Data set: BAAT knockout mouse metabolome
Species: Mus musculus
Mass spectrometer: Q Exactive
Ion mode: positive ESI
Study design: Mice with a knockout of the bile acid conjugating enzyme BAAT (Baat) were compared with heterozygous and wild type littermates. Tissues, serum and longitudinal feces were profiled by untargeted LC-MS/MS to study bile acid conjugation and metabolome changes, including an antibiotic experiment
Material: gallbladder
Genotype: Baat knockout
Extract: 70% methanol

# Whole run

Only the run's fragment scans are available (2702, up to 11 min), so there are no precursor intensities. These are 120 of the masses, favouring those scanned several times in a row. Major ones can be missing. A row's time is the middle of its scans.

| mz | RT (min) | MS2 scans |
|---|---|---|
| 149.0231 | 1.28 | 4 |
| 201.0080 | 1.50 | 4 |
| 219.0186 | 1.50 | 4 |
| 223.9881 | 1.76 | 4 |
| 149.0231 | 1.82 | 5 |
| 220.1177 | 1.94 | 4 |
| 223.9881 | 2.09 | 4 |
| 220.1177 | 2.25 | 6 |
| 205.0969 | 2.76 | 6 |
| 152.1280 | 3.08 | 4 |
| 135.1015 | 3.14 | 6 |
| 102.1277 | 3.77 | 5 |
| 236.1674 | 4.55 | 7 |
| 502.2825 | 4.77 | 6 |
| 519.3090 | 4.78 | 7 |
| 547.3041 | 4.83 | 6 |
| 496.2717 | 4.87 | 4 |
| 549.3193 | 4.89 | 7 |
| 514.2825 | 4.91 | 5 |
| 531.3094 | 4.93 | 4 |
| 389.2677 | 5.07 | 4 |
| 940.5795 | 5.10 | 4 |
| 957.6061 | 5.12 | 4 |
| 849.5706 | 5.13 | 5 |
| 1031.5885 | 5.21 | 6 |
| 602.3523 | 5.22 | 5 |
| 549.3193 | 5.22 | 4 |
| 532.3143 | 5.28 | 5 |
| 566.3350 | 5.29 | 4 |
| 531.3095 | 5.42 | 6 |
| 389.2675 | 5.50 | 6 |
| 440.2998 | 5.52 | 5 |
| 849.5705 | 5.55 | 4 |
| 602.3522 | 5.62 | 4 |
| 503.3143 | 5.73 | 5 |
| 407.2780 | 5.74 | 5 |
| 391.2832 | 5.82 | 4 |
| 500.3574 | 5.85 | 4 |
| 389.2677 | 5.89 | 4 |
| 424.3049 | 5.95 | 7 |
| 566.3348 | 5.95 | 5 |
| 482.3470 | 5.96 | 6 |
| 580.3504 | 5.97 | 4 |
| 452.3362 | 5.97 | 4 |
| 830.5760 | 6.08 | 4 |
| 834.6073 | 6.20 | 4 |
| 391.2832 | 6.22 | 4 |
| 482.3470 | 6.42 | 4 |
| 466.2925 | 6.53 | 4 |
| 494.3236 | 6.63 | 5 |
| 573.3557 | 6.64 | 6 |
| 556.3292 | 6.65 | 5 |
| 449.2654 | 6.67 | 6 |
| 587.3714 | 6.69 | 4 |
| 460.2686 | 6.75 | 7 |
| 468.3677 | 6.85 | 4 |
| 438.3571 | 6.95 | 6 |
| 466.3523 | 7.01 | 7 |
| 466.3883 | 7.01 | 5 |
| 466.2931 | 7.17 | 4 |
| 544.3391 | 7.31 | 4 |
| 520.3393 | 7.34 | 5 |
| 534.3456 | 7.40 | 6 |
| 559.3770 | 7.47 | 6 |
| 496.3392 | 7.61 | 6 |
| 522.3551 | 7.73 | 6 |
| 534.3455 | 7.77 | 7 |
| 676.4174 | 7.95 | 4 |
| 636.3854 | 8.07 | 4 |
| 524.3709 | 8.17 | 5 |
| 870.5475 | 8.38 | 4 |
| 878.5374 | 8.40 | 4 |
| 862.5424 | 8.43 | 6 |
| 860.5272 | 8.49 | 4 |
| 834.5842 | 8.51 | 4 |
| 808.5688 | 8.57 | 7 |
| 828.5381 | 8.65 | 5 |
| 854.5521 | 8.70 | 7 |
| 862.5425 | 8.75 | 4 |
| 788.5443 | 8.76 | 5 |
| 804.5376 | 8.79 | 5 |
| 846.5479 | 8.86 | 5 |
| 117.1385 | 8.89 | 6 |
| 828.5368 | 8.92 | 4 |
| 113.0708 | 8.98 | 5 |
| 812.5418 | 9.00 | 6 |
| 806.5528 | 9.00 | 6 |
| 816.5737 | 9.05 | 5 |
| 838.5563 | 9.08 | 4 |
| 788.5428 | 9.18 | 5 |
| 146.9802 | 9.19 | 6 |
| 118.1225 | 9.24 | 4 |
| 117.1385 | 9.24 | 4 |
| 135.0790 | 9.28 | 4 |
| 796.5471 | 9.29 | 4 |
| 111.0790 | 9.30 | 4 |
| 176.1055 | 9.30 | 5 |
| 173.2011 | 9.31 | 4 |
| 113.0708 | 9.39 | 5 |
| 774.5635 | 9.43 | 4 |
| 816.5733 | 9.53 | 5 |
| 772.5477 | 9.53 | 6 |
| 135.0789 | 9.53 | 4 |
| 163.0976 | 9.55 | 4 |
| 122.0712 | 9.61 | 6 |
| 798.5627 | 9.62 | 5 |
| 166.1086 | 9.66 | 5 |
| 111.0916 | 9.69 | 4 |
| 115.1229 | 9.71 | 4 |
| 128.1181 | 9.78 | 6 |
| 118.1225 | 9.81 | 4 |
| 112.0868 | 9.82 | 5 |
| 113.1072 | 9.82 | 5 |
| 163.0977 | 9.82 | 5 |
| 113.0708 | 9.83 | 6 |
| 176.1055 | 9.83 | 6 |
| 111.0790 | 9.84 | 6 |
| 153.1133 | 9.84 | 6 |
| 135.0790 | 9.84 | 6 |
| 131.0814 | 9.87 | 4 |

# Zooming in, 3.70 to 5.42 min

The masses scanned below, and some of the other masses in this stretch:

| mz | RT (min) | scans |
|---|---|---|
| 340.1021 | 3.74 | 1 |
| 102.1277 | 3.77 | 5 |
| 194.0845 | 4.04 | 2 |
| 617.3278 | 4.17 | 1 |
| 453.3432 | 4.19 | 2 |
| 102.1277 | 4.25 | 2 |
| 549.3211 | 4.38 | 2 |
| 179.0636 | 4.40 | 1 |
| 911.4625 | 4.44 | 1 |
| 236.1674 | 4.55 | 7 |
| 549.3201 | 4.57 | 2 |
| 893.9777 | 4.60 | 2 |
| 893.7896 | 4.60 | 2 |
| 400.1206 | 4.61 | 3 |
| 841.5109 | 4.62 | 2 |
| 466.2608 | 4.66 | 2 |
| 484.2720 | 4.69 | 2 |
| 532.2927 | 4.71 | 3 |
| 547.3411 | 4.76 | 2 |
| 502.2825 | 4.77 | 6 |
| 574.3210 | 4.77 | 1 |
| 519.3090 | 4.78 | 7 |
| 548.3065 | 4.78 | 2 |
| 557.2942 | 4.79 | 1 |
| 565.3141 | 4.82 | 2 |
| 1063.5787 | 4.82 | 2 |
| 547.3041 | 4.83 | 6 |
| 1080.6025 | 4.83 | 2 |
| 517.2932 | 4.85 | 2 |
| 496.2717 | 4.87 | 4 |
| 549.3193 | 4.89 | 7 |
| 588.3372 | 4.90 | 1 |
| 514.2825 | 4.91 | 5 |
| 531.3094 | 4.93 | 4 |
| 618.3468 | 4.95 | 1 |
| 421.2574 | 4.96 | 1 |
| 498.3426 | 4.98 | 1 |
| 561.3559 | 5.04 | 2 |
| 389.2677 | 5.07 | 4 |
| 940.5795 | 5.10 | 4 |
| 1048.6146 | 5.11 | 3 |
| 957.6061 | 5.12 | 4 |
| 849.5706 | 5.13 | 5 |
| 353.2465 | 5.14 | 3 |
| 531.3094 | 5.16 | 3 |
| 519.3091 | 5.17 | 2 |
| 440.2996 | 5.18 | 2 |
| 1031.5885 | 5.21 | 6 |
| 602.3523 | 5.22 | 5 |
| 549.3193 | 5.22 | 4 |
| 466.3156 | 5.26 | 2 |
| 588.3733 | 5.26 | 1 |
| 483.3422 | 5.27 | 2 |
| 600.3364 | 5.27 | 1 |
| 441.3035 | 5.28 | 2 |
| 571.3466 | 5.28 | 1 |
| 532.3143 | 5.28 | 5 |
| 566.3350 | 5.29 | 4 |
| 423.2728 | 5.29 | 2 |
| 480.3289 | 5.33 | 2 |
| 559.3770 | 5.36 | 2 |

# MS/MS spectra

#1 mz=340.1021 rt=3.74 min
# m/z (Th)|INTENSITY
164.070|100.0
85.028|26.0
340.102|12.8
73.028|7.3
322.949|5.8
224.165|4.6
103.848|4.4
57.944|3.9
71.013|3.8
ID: Likely formula C15H17NO8 ([M+H]+, ion C15H18NO8+). Estimated probability 0.96.
Peak formulas, by exact mass:
- 73.028 C3H5O2+
- 85.028 C4H5O2+
- 164.070 C9H10NO2+
- 340.102 C15H18NO8+ precursor
Chance of each structure for C15H17NO8 [M+H]+:
- O=C1CCc2cc(OC3OC(C(=O)O)C(O)C(O)C3O)ccc2N1, p=0.29
- C=CC(=O)Nc1ccc(OC2OC(C(=O)O)C(O)C(O)C2O)cc1, p=0.04
- 5-Hydroxy-6-methoxyindole glucuronide, COc1cc2[nH]ccc2cc1OC1OC(C(=O)O)C(O)C(O)C1O, p=0.04
- none of these, p=0.63

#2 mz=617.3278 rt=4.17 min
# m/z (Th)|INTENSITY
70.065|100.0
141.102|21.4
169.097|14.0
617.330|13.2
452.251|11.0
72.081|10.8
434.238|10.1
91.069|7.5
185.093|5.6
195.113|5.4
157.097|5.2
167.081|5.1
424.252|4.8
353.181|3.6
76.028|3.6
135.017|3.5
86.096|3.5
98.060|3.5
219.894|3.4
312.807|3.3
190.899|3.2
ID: Likely formula C30H44N6O8 ([M+H]+, ion C30H45N6O8+). Estimated probability 0.97. Class: Polypeptides.
Peak formulas, by exact mass:
- 70.065 C4H8N+
- 72.081 C4H10N+
- 141.102 C7H13N2O+
- 157.097 C7H13N2O2+
- 167.081 C8H11N2O2+
- 169.097 C8H13N2O2+
- 185.093 C8H13N2O3+
- 195.113 C10H15N2O2+
- 434.238 C21H32N5O5+
- 452.251 C21H34N5O6+
- 617.330 C30H45N6O8+ precursor
Chance of each structure for C30H44N6O8 [M+H]+:
- CC(N)C(=O)N1CCCC1C(=O)N1CCCC1C(=O)NC(CO)C(=O)NC(C(=O)NC(Cc1ccccc1)C(=O)O)C(C)C (in silico), p=0.20
- none of these, p=0.80

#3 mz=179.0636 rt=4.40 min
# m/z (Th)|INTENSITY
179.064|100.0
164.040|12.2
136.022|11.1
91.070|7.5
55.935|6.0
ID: Likely formula C9H10N2S ([M+H]+, ion C9H11N2S+). Estimated probability 0.94.
Peak formulas, by exact mass:
- 136.022 C7H6NS+ (loss of C2H5N)
- 164.040 C8H8N2S+•
- 179.064 C9H11N2S+ precursor

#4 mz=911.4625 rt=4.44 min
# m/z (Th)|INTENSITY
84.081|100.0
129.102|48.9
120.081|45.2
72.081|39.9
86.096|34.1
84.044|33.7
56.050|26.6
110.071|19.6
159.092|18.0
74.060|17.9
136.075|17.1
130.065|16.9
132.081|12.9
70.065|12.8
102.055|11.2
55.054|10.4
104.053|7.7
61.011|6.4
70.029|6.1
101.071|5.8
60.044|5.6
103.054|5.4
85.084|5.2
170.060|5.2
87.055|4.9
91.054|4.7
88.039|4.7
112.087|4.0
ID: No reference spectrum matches. Formula: undetermined. Fragments with one fitting formula: 159.092 C10H11N2+, 132.081 C9H10N+, 130.065 C9H8N+, 129.102 C6H13N2O+, 120.081 C8H10N+, 110.071 C5H8N3+, 103.054 C8H7+, 102.055 C4H8NO2+, 101.071 C4H9N2O+, 86.096 C5H12N+, 84.081 C5H10N+, 84.044 C4H6NO+, 74.060 C3H8NO+, 72.081 C4H10N+, 70.065 C4H8N+, 70.029 C3H4NO+, 60.044 C2H6NO+, 56.050 C3H6N+, 55.054 C4H7+. Often a marker: 159.092 (tryptophan immonium), 130.065 (indole methylene), 120.081 (phenylalanine immonium); isomers are possible.

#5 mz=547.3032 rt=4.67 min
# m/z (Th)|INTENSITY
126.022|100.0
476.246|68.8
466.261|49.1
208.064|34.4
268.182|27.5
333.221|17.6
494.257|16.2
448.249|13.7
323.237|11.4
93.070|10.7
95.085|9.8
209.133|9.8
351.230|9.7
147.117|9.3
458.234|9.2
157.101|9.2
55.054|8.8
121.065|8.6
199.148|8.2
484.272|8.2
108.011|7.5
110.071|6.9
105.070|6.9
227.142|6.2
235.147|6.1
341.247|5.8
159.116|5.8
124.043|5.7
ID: Likely formula C26H43NO8S ([M+NH4]+, ion C26H47N2O8S+). Estimated probability 0.96. Class: Steroids and steroid derivatives.
Peak formulas, by exact mass:
- 55.054 C4H7+
- 93.070 C7H9+
- 95.085 C7H11+
- 105.070 C8H9+
- 108.011 C2H6NO2S+
- 121.065 C8H9O+
- 124.043 C3H10NO2S+
- 126.022 C2H8NO3S+
- 147.117 C11H15+
- 157.101 C12H13+
- 159.116 C12H15+
- 199.148 C15H19+
- 208.064 C7H14NO4S+
- 209.133 C16H17+
- 227.142 C16H19O+
- 268.182 C19H24O+•
- 323.237 C23H31O+
- 341.247 C23H33O2+
- 448.249 C25H38NO4S+
- 458.234 C26H36NO4S+
- 466.261 C25H40NO5S+
- 476.246 C26H38NO5S+
- 484.272 C25H42NO6S+ (loss of CH5NO2)
- 494.257 C26H40NO6S+ (loss of 2 H2O + NH3)

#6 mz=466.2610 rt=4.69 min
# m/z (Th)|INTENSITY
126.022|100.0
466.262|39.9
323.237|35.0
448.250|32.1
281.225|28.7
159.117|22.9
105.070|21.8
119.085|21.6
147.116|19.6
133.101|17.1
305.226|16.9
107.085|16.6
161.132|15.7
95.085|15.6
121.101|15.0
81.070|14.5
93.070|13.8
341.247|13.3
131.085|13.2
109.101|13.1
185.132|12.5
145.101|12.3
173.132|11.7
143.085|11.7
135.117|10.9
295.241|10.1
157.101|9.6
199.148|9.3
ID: Ion formula C25H40NO5S+; adduct and structure open. Estimated probability 0.99. Class: Steroids and steroid derivatives.
Peak formulas, by exact mass:
- 81.070 C6H9+
- 93.070 C7H9+
- 95.085 C7H11+
- 105.070 C8H9+
- 107.085 C8H11+
- 109.101 C8H13+
- 119.085 C9H11+
- 121.101 C9H13+
- 126.022 C2H8NO3S+
- 131.085 C10H11+
- 133.101 C10H13+
- 135.117 C10H15+
- 143.085 C11H11+
- 145.101 C11H13+
- 147.116 C11H15+
- 157.101 C12H13+
- 159.117 C12H15+
- 161.132 C12H17+
- 173.132 C13H17+
- 185.132 C14H17+
- 199.148 C15H19+
- 281.225 C21H29+
- 295.241 C22H31+
- 305.226 C23H29+
- 323.237 C23H31O+
- 341.247 C23H33O2+
- 448.250 C25H38NO4S+ (loss of H2O)
- 466.262 C25H40NO5S+ precursor

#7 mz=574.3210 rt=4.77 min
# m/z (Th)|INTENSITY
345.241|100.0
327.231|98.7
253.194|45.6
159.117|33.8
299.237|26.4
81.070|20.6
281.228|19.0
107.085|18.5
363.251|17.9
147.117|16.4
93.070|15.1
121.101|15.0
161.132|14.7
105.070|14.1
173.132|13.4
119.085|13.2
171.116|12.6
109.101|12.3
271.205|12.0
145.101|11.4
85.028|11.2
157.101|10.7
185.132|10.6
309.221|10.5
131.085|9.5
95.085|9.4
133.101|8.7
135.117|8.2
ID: Likely formula C28H44O11 ([M+NH4]+, ion C28H48NO11+). Estimated probability 0.98.
Peak formulas, by exact mass:
- 81.070 C6H9+
- 85.028 C4H5O2+
- 93.070 C7H9+
- 95.085 C7H11+
- 105.070 C8H9+
- 107.085 C8H11+
- 109.101 C8H13+
- 119.085 C9H11+
- 121.101 C9H13+
- 131.085 C10H11+
- 133.101 C10H13+
- 135.117 C10H15+
- 145.101 C11H13+
- 147.117 C11H15+
- 157.101 C12H13+
- 159.117 C12H15+
- 161.132 C12H17+
- 171.116 C13H15+
- 173.132 C13H17+
- 185.132 C14H17+
- 253.194 C19H25+
- 271.205 C19H27O+
- 299.237 C21H31O+
- 309.221 C22H29O+
- 345.241 C22H33O3+
- 363.251 C22H35O4+

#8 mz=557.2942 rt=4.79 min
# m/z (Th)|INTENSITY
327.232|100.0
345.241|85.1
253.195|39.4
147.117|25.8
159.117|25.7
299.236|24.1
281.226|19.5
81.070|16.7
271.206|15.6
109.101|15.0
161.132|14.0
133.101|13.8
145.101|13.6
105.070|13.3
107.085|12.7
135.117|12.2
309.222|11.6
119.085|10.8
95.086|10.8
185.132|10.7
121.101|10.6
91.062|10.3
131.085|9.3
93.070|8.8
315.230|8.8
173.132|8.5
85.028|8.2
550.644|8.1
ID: Appears at about the same time as scan 7, and together they fit one molecule, C28H44O11, as [M+NH4]+ there and [M+H]+ here. The ion is then C28H45O11+.
Peak formulas, by exact mass:
- 81.070 C6H9+
- 85.028 C4H5O2+
- 93.070 C7H9+
- 95.086 C7H11+
- 105.070 C8H9+
- 107.085 C8H11+
- 109.101 C8H13+
- 119.085 C9H11+
- 121.101 C9H13+
- 131.085 C10H11+
- 133.101 C10H13+
- 135.117 C10H15+
- 145.101 C11H13+
- 147.117 C11H15+
- 159.117 C12H15+
- 161.132 C12H17+
- 173.132 C13H17+
- 185.132 C14H17+
- 253.195 C19H25+
- 271.206 C19H27O+
- 281.226 C21H29+
- 299.236 C21H31O+
- 315.230 C21H31O2+
- 327.232 C22H31O2+
- 345.241 C22H33O3+

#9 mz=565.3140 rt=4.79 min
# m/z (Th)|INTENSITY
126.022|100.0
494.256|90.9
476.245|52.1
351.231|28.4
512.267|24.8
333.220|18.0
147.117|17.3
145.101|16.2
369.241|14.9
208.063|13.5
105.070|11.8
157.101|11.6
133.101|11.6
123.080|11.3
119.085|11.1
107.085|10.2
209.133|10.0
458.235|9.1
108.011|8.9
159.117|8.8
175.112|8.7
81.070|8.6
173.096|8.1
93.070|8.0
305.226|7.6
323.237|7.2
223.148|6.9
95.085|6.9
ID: Likely formula C26H45NO9S ([M+NH4]+, ion C26H49N2O9S+). Estimated probability 0.96.
Peak formulas, by exact mass:
- 81.070 C6H9+
- 93.070 C7H9+
- 95.085 C7H11+
- 105.070 C8H9+
- 107.085 C8H11+
- 108.011 C2H6NO2S+
- 119.085 C9H11+
- 123.080 C8H11O+
- 126.022 C2H8NO3S+
- 133.101 C10H13+
- 145.101 C11H13+
- 147.117 C11H15+
- 157.101 C12H13+
- 159.117 C12H15+
- 173.096 C12H13O+
- 175.112 C12H15O+
- 208.063 C7H14NO4S+
- 333.220 C16H33N2O3S+
- 476.245 C26H38NO5S+
- 494.256 C26H40NO6S+
- 512.267 C26H42NO7S+ (loss of 2 H2O + NH3)

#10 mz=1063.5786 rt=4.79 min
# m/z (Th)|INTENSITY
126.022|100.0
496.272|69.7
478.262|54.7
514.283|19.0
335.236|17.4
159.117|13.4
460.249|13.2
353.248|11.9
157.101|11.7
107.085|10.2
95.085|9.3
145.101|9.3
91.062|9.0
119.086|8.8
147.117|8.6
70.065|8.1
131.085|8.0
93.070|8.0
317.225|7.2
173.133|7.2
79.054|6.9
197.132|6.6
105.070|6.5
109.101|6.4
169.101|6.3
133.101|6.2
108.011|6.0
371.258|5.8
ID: Ion formula C52H91N2O16S2+; adduct and structure open. Estimated probability 0.93. Class: Steroids and steroid derivatives.
Peak formulas, by exact mass:
- 70.065 C4H8N+
- 79.054 C6H7+
- 93.070 C7H9+
- 95.085 C7H11+
- 105.070 C8H9+
- 107.085 C8H11+
- 108.011 C2H6NO2S+
- 109.101 C8H13+
- 119.086 C9H11+
- 126.022 C2H8NO3S+
- 131.085 C10H11+
- 133.101 C10H13+
- 145.101 C11H13+
- 147.117 C11H15+
- 157.101 C12H13+
- 159.117 C12H15+
- 169.101 C13H13+
- 173.133 C13H17+
- 197.132 C15H17+
- 353.248 C24H33O2+
- 371.258 C24H35O3+
- 478.262 C26H40NO5S+
- 496.272 C26H42NO6S+
- 514.283 C26H44NO7S+

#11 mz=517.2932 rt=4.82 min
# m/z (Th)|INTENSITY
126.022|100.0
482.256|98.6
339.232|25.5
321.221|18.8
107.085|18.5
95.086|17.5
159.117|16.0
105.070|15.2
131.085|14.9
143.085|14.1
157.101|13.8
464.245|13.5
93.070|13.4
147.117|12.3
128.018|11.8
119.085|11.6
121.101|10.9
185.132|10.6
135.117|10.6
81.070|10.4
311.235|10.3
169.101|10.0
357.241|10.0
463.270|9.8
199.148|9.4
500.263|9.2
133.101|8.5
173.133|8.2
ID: Likely formula C25H41NO7S ([M+NH4]+, ion C25H45N2O7S+). Estimated probability 0.95.
Peak formulas, by exact mass:
- 81.070 C6H9+
- 93.070 C7H9+
- 95.086 C7H11+
- 105.070 C8H9+
- 107.085 C8H11+
- 119.085 C9H11+
- 121.101 C9H13+
- 126.022 C2H8NO3S+
- 131.085 C10H11+
- 133.101 C10H13+
- 135.117 C10H15+
- 143.085 C11H11+
- 147.117 C11H15+
- 157.101 C12H13+
- 159.117 C12H15+
- 169.101 C13H13+
- 173.133 C13H17+
- 185.132 C14H17+
- 199.148 C15H19+
- 311.235 C22H31O+
- 339.232 C23H31O2+
- 357.241 C23H33O3+
- 463.270 C23H43O7S+ (loss of C2H2N2)
- 464.245 C25H38NO5S+ (loss of 2 H2O + NH3)
- 482.256 C25H40NO6S+ (loss of H2O + NH3)

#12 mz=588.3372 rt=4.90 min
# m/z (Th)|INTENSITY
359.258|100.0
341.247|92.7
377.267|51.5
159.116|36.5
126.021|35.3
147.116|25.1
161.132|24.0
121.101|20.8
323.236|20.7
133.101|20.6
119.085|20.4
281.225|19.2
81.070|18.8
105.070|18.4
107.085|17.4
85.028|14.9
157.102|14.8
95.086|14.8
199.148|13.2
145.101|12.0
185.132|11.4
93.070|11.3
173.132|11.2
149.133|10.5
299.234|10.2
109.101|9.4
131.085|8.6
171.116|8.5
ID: Likely formula C29H46O11 ([M+NH4]+, ion C29H50NO11+). Estimated probability 0.97.
Peak formulas, by exact mass:
- 81.070 C6H9+
- 85.028 C4H5O2+
- 93.070 C7H9+
- 95.086 C7H11+
- 105.070 C8H9+
- 107.085 C8H11+
- 109.101 C8H13+
- 119.085 C9H11+
- 121.101 C9H13+
- 131.085 C10H11+
- 133.101 C10H13+
- 145.101 C11H13+
- 147.116 C11H15+
- 149.133 C11H17+
- 157.102 C12H13+
- 159.116 C12H15+
- 161.132 C12H17+
- 171.116 C13H15+
- 173.132 C13H17+
- 185.132 C14H17+
- 199.148 C15H19+
- 281.225 C21H29+
- 323.236 C23H31O+
- 359.258 C23H35O3+
- 377.267 C23H37O4+

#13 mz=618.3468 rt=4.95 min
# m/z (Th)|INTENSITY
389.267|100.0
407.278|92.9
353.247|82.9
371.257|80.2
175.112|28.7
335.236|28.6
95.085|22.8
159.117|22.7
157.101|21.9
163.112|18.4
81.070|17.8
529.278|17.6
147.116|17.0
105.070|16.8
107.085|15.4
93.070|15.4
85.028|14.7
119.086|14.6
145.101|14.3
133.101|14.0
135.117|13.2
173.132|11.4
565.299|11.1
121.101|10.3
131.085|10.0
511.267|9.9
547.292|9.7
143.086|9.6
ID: Likely formula C30H48O12 ([M+NH4]+, ion C30H52NO12+). Estimated probability 0.98.
Peak formulas, by exact mass:
- 81.070 C6H9+
- 85.028 C4H5O2+
- 93.070 C7H9+
- 95.085 C7H11+
- 105.070 C8H9+
- 107.085 C8H11+
- 119.086 C9H11+
- 121.101 C9H13+
- 131.085 C10H11+
- 133.101 C10H13+
- 135.117 C10H15+
- 143.086 C11H11+
- 145.101 C11H13+
- 147.116 C11H15+
- 157.101 C12H13+
- 159.117 C12H15+
- 163.112 C11H15O+
- 173.132 C13H17+
- 175.112 C12H15O+
- 335.236 C24H31O+
- 389.267 C24H37O4+
- 407.278 C24H39O5+
- 529.278 C30H41O8+
- 565.299 C30H45O10+ (loss of 2 H2O + NH3)

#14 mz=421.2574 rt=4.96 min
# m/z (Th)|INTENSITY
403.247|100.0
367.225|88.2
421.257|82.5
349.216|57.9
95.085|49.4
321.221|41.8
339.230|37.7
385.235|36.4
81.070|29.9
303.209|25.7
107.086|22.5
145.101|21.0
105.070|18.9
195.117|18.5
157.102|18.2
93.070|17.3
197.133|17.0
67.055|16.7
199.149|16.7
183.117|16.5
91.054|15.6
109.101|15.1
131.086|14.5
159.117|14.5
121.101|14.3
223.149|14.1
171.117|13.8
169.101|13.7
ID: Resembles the [M+H]+ spectrum of Dehydrocholic acid (CC(CCC(=O)O)C1CCC2C3C(=O)CC4CC(=O)CCC4(C)C3CC(=O)C12C, m/z 403.2479); the precursor differs by +H2O. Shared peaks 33, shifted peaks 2. Ion formula C24H37O6+. Probably water added: a hydrated form, or a less dehydrated ion of the same compound; the site is not known. The scaffold is a hypothesis.
Peak formulas, by exact mass:
- 67.055 C5H7+
- 81.070 C6H9+
- 91.054 C7H7+
- 93.070 C7H9+
- 95.085 C7H11+
- 105.070 C8H9+
- 107.086 C8H11+
- 131.086 C10H11+
- 145.101 C11H13+
- 157.102 C12H13+
- 159.117 C12H15+
- 169.101 C13H13+
- 171.117 C13H15+
- 183.117 C14H15+
- 195.117 C15H15+
- 197.133 C15H17+
- 303.209 C23H27+
- 321.221 C23H29O+
- 339.230 C23H31O2+
- 349.216 C24H29O2+
- 367.225 C24H31O3+ (loss of 3 H2O)
- 385.235 C24H33O4+ (loss of 2 H2O)
- 403.247 C24H35O5+ (loss of H2O)
- 421.257 C24H37O6+ precursor

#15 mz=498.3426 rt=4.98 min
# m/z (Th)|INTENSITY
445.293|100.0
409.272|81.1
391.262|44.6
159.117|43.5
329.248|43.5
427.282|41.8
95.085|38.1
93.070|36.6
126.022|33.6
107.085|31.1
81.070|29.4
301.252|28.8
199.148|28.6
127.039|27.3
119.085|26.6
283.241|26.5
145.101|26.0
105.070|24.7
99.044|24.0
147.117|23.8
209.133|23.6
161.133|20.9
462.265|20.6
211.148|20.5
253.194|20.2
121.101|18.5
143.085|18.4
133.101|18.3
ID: Ion formula probably C27H48NO7+. A better scan would help confirm this. Estimated probability 0.80.
Peak formulas, by exact mass:
- 81.070 C6H9+
- 93.070 C7H9+
- 95.085 C7H11+
- 99.044 C5H7O2+
- 105.070 C8H9+
- 107.085 C8H11+
- 119.085 C9H11+
- 121.101 C9H13+
- 127.039 C6H7O3+
- 133.101 C10H13+
- 143.085 C11H11+
- 145.101 C11H13+
- 147.117 C11H15+
- 159.117 C12H15+
- 161.133 C12H17+
- 199.148 C15H19+
- 209.133 C16H17+
- 211.148 C16H19+
- 253.194 C19H25+
- 301.252 C21H33O+
- 409.272 C27H37O3+
- 427.282 C27H39O4+
- 445.293 C27H41O5+ (loss of 2 H2O + NH3)

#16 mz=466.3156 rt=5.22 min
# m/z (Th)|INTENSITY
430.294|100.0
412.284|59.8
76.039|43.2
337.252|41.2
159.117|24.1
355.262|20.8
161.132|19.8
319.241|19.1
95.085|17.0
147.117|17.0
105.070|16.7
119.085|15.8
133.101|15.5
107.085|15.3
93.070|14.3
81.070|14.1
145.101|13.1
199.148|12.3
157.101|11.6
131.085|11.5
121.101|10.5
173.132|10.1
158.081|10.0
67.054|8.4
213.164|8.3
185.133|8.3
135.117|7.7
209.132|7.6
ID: Putatively glycocholic acid (C26H43NO6, [M+H]+): CC(CCC(=O)NCC(=O)O)C1CCC2C3C(O)CC4CC(O)CCC4(C)C3CC(O)C12C Ambiguous: glycohyocholic acid (CC(CCC(=O)NCC(=O)O)C1CCC2C3C(O)C(O)C4CC(O)CCC4(C)C3CCC12C) fits too.
Peak formulas, by exact mass:
- 67.054 C5H7+
- 76.039 C2H6NO2+
- 81.070 C6H9+
- 93.070 C7H9+
- 95.085 C7H11+
- 105.070 C8H9+
- 107.085 C8H11+
- 119.085 C9H11+
- 121.101 C9H13+
- 131.085 C10H11+
- 133.101 C10H13+
- 135.117 C10H15+
- 145.101 C11H13+
- 147.117 C11H15+
- 157.101 C12H13+
- 158.081 C7H12NO3+
- 159.117 C12H15+
- 161.132 C12H17+
- 173.132 C13H17+
- 185.133 C14H17+
- 199.148 C15H19+
- 209.132 C16H17+
- 213.164 C16H21+
- 319.241 C24H31+
- 337.252 C24H33O+
- 412.284 C26H38NO3+ (loss of 3 H2O)
- 430.294 C26H40NO4+ (loss of 2 H2O)

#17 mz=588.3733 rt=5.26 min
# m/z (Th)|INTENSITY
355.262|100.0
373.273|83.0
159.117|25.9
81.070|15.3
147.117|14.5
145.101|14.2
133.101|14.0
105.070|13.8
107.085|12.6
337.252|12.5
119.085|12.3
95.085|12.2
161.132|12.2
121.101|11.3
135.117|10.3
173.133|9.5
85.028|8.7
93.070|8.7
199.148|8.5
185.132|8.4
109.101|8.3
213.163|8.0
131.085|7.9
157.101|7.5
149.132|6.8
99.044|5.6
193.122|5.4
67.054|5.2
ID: Ion formula C30H54NO10+; adduct and structure open. Some main peaks are unassigned, so the spectrum may be mixed.

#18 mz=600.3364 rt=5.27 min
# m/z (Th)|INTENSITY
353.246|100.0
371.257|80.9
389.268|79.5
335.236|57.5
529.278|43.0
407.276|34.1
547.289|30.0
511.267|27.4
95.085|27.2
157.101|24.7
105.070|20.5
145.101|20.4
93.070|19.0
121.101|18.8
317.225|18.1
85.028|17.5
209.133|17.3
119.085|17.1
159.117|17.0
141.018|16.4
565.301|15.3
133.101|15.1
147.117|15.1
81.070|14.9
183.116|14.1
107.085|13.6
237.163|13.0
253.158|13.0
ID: Likely formula C30H46O11 ([M+NH4]+, ion C30H50NO11+). Estimated probability 0.97.
Peak formulas, by exact mass:
- 81.070 C6H9+
- 85.028 C4H5O2+
- 93.070 C7H9+
- 95.085 C7H11+
- 105.070 C8H9+
- 107.085 C8H11+
- 119.085 C9H11+
- 121.101 C9H13+
- 133.101 C10H13+
- 141.018 C6H5O4+
- 145.101 C11H13+
- 147.117 C11H15+
- 157.101 C12H13+
- 159.117 C12H15+
- 183.116 C14H15+
- 209.133 C16H17+
- 237.163 C18H21+
- 253.158 C18H21O+
- 317.225 C24H29+
- 371.257 C24H35O3+
- 389.268 C24H37O4+
- 511.267 C30H39O7+
- 529.278 C30H41O8+
- 547.289 C30H43O9+ (loss of 2 H2O + NH3)
- 565.301 C30H45O10+ (loss of H2O + NH3)

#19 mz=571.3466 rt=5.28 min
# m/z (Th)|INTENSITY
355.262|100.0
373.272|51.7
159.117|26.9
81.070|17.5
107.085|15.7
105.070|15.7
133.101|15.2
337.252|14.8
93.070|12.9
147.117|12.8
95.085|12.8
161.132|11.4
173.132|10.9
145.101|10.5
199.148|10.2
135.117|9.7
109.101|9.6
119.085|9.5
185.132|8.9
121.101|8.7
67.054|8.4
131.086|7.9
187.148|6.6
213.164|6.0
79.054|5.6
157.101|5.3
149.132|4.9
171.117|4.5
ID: Likely formula C30H50O10 ([M+H]+, ion C30H51O10+). Estimated probability 0.96.
Peak formulas, by exact mass:
- 67.054 C5H7+
- 79.054 C6H7+
- 81.070 C6H9+
- 93.070 C7H9+
- 95.085 C7H11+
- 105.070 C8H9+
- 107.085 C8H11+
- 109.101 C8H13+
- 119.085 C9H11+
- 121.101 C9H13+
- 131.086 C10H11+
- 133.101 C10H13+
- 135.117 C10H15+
- 145.101 C11H13+
- 147.117 C11H15+
- 149.132 C11H17+
- 157.101 C12H13+
- 159.117 C12H15+
- 161.132 C12H17+
- 171.117 C13H15+
- 173.132 C13H17+
- 185.132 C14H17+
- 187.148 C14H19+
- 199.148 C15H19+
- 213.164 C16H21+
- 373.272 C24H37O3+
Chance of each structure for C30H50O10 [M+H]+:
- CC(CCC(=O)O)C1CCC2C3C(O)C(O)C4CC(OC5OC(CO)C(O)C(O)C5O)CCC4(C)C3CCC12C, p=0.11
- CC(CCC(=O)O)C1CCC2C3C(O)C(OC4OC(CO)C(O)C(O)C4O)C4CC(O)CCC4(C)C3CCC12C (in silico), p=0.08
- none of these, p=0.81

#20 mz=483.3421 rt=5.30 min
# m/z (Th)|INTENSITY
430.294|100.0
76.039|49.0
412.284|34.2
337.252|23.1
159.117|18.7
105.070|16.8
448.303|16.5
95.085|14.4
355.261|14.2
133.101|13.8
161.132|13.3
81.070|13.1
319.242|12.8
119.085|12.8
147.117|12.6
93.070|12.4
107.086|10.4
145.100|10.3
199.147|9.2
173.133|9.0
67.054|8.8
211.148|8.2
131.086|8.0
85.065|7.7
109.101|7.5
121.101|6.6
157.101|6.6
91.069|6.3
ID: Elutes with scan 16, and together they fit one molecule, C26H43NO6, as [M+H]+ there and [M+NH4]+ here. Without that clue: [M+NH4]+ of C26H43NO6; probably glycohyocholic acid, CC(CCC(=O)NCC(=O)O)C1CCC2C3C(O)C(O)C4CC(O)CCC4(C)C3CCC12C or a near isomer. Estimated probability 0.80.
Peak formulas, by exact mass:
- 67.054 C5H7+
- 76.039 C2H6NO2+
- 81.070 C6H9+
- 85.065 C5H9O+
- 93.070 C7H9+
- 95.085 C7H11+
- 105.070 C8H9+
- 107.086 C8H11+
- 109.101 C8H13+
- 119.085 C9H11+
- 121.101 C9H13+
- 131.086 C10H11+
- 133.101 C10H13+
- 145.100 C11H13+
- 147.117 C11H15+
- 157.101 C12H13+
- 159.117 C12H15+
- 161.132 C12H17+
- 173.133 C13H17+
- 199.147 C15H19+
- 211.148 C16H19+
- 319.242 C24H31+
- 337.252 C24H33O+
- 355.261 C24H35O2+
- 412.284 C26H38NO3+
- 430.294 C26H40NO4+ (loss of 2 H2O + NH3)
Chance of each structure for C26H43NO6 [M+NH4]+:
- glycohyocholic acid, CC(CCC(=O)NCC(=O)O)C1CCC2C3C(O)C(O)C4CC(O)CCC4(C)C3CCC12C, p=0.43
- CC(CCC(=O)NCC(=O)O)C1CCC2C3(O)CCC4CC(O)CCC4(C)C3CC(O)C12C, p=0.06
- CC(CCC(=O)NCC(=O)O)C1CCC2C3CC(O)C4(O)CC(O)CCC4(C)C3CCC12C, p=0.05
- none of these, p=0.46

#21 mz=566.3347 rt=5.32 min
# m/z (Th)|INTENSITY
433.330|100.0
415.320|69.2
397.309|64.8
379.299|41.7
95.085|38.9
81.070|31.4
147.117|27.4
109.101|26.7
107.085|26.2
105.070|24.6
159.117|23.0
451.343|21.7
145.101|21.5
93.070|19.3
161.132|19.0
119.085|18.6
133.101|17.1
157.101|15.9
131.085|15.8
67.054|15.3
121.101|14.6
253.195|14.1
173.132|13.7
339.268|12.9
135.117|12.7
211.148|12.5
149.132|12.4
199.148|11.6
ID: Likely formula C27H48O9S ([M+NH4]+, ion C27H52NO9S+). Estimated probability 0.96.
Peak formulas, by exact mass:
- 67.054 C5H7+
- 81.070 C6H9+
- 93.070 C7H9+
- 95.085 C7H11+
- 105.070 C8H9+
- 107.085 C8H11+
- 109.101 C8H13+
- 119.085 C9H11+
- 121.101 C9H13+
- 131.085 C10H11+
- 133.101 C10H13+
- 135.117 C10H15+
- 145.101 C11H13+
- 147.117 C11H15+
- 149.132 C11H17+
- 157.101 C12H13+
- 159.117 C12H15+
- 161.132 C12H17+
- 173.132 C13H17+
- 199.148 C15H19+
- 211.148 C16H19+
- 253.195 C19H25+
- 339.268 C24H35O+
- 451.343 C24H51O5S+
Chance of each structure for C27H48O9S [M+NH4]+:
- 5beta-scymnol sulfate, CC(CCC(O)C(CO)COS(=O)(=O)O)C1CCC2C3C(O)CC4CC(O)CCC4(C)C3CC(O)C12C, p=0.47
- CC(CO)C(CCC(C)C1CCC2C3C(O)CC4CC(O)C(O)CC4(C)C3CC(O)C12C)OS(=O)(=O)O, p=0.06
- none of these, p=0.47

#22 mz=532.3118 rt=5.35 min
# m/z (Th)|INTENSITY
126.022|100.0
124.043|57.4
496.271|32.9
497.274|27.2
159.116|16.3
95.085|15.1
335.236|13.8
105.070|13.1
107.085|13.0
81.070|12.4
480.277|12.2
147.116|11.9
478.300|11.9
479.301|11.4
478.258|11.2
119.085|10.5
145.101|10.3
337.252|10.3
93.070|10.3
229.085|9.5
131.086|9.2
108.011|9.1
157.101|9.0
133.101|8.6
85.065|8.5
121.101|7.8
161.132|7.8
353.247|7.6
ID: Likely formula C26H43NO7S ([M+NH4]+, ion C26H47N2O7S+). Estimated probability 0.81. Class: Steroids and steroid derivatives. The selected precursor is its M+1 isotope peak.

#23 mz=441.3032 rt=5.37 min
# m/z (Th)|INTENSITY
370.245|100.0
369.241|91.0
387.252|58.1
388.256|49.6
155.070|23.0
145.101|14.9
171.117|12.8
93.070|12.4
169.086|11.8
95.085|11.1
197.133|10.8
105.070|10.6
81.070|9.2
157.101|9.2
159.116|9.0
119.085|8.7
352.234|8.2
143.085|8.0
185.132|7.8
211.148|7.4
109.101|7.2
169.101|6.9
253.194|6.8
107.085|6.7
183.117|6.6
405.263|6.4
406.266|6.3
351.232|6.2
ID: Likely formula C24H38O6 ([M+NH4]+, ion C24H42NO6+). The selected precursor is its M+1 isotope peak. Estimated probability 0.88.

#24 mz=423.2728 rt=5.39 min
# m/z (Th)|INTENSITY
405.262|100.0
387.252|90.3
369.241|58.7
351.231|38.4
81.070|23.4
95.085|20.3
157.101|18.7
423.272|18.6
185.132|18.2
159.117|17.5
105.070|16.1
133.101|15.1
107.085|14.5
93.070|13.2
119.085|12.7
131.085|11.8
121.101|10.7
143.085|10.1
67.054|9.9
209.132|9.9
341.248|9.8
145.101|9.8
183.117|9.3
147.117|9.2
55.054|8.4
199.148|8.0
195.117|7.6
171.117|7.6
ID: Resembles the [M+H]+ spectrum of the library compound (CC(CCC(=O)O)C1CCC2C3C(=O)C(O)C4CC(O)CCC4(C)C3CCC12C, m/z 407.2792); the precursor differs by +O. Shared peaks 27, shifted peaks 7. Ion C24H39O6+, neutral C24H38O6. The formula is firmer than the structure.
Peak formulas, by exact mass:
- 81.070 C6H9+
- 93.070 C7H9+
- 95.085 C7H11+
- 105.070 C8H9+
- 107.085 C8H11+
- 119.085 C9H11+
- 121.101 C9H13+
- 131.085 C10H11+
- 133.101 C10H13+
- 143.085 C11H11+
- 145.101 C11H13+
- 147.117 C11H15+
- 157.101 C12H13+
- 159.117 C12H15+
- 171.117 C13H15+
- 183.117 C14H15+
- 185.132 C14H17+
- 199.148 C15H19+
- 341.248 C23H33O2+
- 351.231 C24H31O2+
- 369.241 C24H33O3+ (loss of 3 H2O)
- 387.252 C24H35O4+ (loss of 2 H2O)
- 405.262 C24H37O5+ (loss of H2O)
- 423.272 C24H39O6+ precursor

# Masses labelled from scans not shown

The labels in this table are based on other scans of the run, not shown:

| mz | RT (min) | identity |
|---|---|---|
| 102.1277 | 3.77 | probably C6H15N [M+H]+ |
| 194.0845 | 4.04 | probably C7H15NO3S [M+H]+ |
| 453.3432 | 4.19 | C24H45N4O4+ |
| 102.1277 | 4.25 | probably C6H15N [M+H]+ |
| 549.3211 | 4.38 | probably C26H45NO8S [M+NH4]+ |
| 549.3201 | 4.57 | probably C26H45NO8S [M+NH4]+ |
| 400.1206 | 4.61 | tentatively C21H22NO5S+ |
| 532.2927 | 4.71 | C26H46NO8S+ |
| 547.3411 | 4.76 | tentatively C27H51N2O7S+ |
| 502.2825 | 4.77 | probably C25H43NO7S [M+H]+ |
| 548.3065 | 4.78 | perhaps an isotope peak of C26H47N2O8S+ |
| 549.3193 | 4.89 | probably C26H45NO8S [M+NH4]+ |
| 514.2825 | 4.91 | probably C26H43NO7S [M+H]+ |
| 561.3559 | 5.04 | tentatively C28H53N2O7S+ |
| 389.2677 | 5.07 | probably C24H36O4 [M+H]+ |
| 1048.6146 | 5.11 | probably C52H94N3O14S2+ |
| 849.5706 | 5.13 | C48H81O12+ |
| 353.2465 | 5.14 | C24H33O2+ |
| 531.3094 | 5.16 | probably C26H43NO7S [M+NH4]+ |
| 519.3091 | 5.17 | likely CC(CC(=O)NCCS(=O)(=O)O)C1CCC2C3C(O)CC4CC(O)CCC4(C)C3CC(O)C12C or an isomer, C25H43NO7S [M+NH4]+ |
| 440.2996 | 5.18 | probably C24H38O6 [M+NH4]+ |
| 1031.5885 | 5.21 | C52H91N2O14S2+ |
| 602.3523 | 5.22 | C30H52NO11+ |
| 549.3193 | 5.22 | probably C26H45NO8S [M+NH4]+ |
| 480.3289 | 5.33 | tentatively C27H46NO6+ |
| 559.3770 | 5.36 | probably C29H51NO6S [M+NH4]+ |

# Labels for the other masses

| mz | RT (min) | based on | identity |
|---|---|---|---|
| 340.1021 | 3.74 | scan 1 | probably C15H17NO8 [M+H]+ |
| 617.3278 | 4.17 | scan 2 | probably C30H44N6O8 [M+H]+ |
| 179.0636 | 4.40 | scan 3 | probably C9H10N2S [M+H]+ |
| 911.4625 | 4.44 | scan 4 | unassigned |
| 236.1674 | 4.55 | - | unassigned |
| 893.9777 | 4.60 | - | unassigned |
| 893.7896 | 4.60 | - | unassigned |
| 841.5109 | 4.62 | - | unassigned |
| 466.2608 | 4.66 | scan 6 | C25H40NO5S+ |
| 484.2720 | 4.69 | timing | probably [M+H-H2O]+ of the molecule that gives 502.2825 (C25H43NO7S) |
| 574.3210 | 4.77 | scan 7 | probably C28H44O11 [M+NH4]+ |
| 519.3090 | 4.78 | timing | probably [M+NH4]+ of the molecule that gives 502.2825 (C25H43NO7S) |
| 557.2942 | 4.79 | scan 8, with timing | probably [M+H]+ of the molecule that gives 574.3210 (C28H44O11) |
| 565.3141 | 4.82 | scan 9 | probably C26H45NO9S [M+NH4]+ |
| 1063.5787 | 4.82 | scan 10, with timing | probably [2M+H]+ of the molecule that gives 549.3193 (C26H45NO8S) |
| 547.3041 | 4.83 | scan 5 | probably C26H43NO8S [M+NH4]+ |
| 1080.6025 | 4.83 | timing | probably [2M+NH4]+ of the molecule that gives 549.3193 (C26H45NO8S) |
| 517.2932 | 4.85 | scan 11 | probably C25H41NO7S [M+NH4]+ |
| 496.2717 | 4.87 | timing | probably [M+H-H2O]+ of the molecule that gives 514.2825 (C26H43NO7S) |
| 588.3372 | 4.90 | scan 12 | probably C29H46O11 [M+NH4]+ |
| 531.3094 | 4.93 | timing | probably [M+NH4]+ of the molecule that gives 514.2825 (C26H43NO7S) |
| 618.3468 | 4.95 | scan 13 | probably C30H48O12 [M+NH4]+ |
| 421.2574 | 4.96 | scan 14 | C24H37O6+ |
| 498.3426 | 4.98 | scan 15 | tentatively C27H48NO7+ |
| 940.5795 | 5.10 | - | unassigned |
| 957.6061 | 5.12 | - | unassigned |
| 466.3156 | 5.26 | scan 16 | putatively glycocholic acid or an isomer, C26H43NO6 [M+H]+ |
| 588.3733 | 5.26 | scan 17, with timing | probably [M+NH4]+ of the molecule that gives 571.3466 (C30H50O10) |
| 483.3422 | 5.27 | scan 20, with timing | likely glycohyocholic acid or an isomer, C26H43NO6 [M+NH4]+, though it may just be [M+NH4]+ of the molecule that gives 466.3156 (putatively glycocholic acid or an isomer) |
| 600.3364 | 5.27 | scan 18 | probably C30H46O11 [M+NH4]+ |
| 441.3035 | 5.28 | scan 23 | perhaps an isotope peak of C24H42NO6+ |
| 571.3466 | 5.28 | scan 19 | probably C30H50O10 [M+H]+ |
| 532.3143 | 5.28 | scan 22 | perhaps an isotope peak of C26H47N2O7S+ |
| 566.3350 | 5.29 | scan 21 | probably C27H48O9S [M+NH4]+ |
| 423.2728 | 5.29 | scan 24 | probably C24H38O6 [M+H]+ |

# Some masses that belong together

- At 4.77 min, 3 masses probably come from one molecule, C25H43NO7S: 502.2825 [M+H]+, 519.3090 [M+NH4]+ and 484.2720 [M+H-H2O]+.
- At 4.77 min, 2 masses probably come from one molecule, C28H44O11: 574.3210 [M+NH4]+ and 557.2942 [M+H]+.
- At 4.89 min, 3 masses probably come from one molecule, C26H45NO8S: 549.3193 [M+NH4]+, 1063.5787 [2M+H]+ and 1080.6025 [2M+NH4]+.
- At 4.91 min, 3 masses probably come from one molecule, C26H43NO7S: 514.2825 [M+H]+, 531.3094 [M+NH4]+ and 496.2717 [M+H-H2O]+.
- At 5.28 min, 2 masses probably come from one molecule, C30H50O10: 571.3466 [M+H]+ and 588.3733 [M+NH4]+.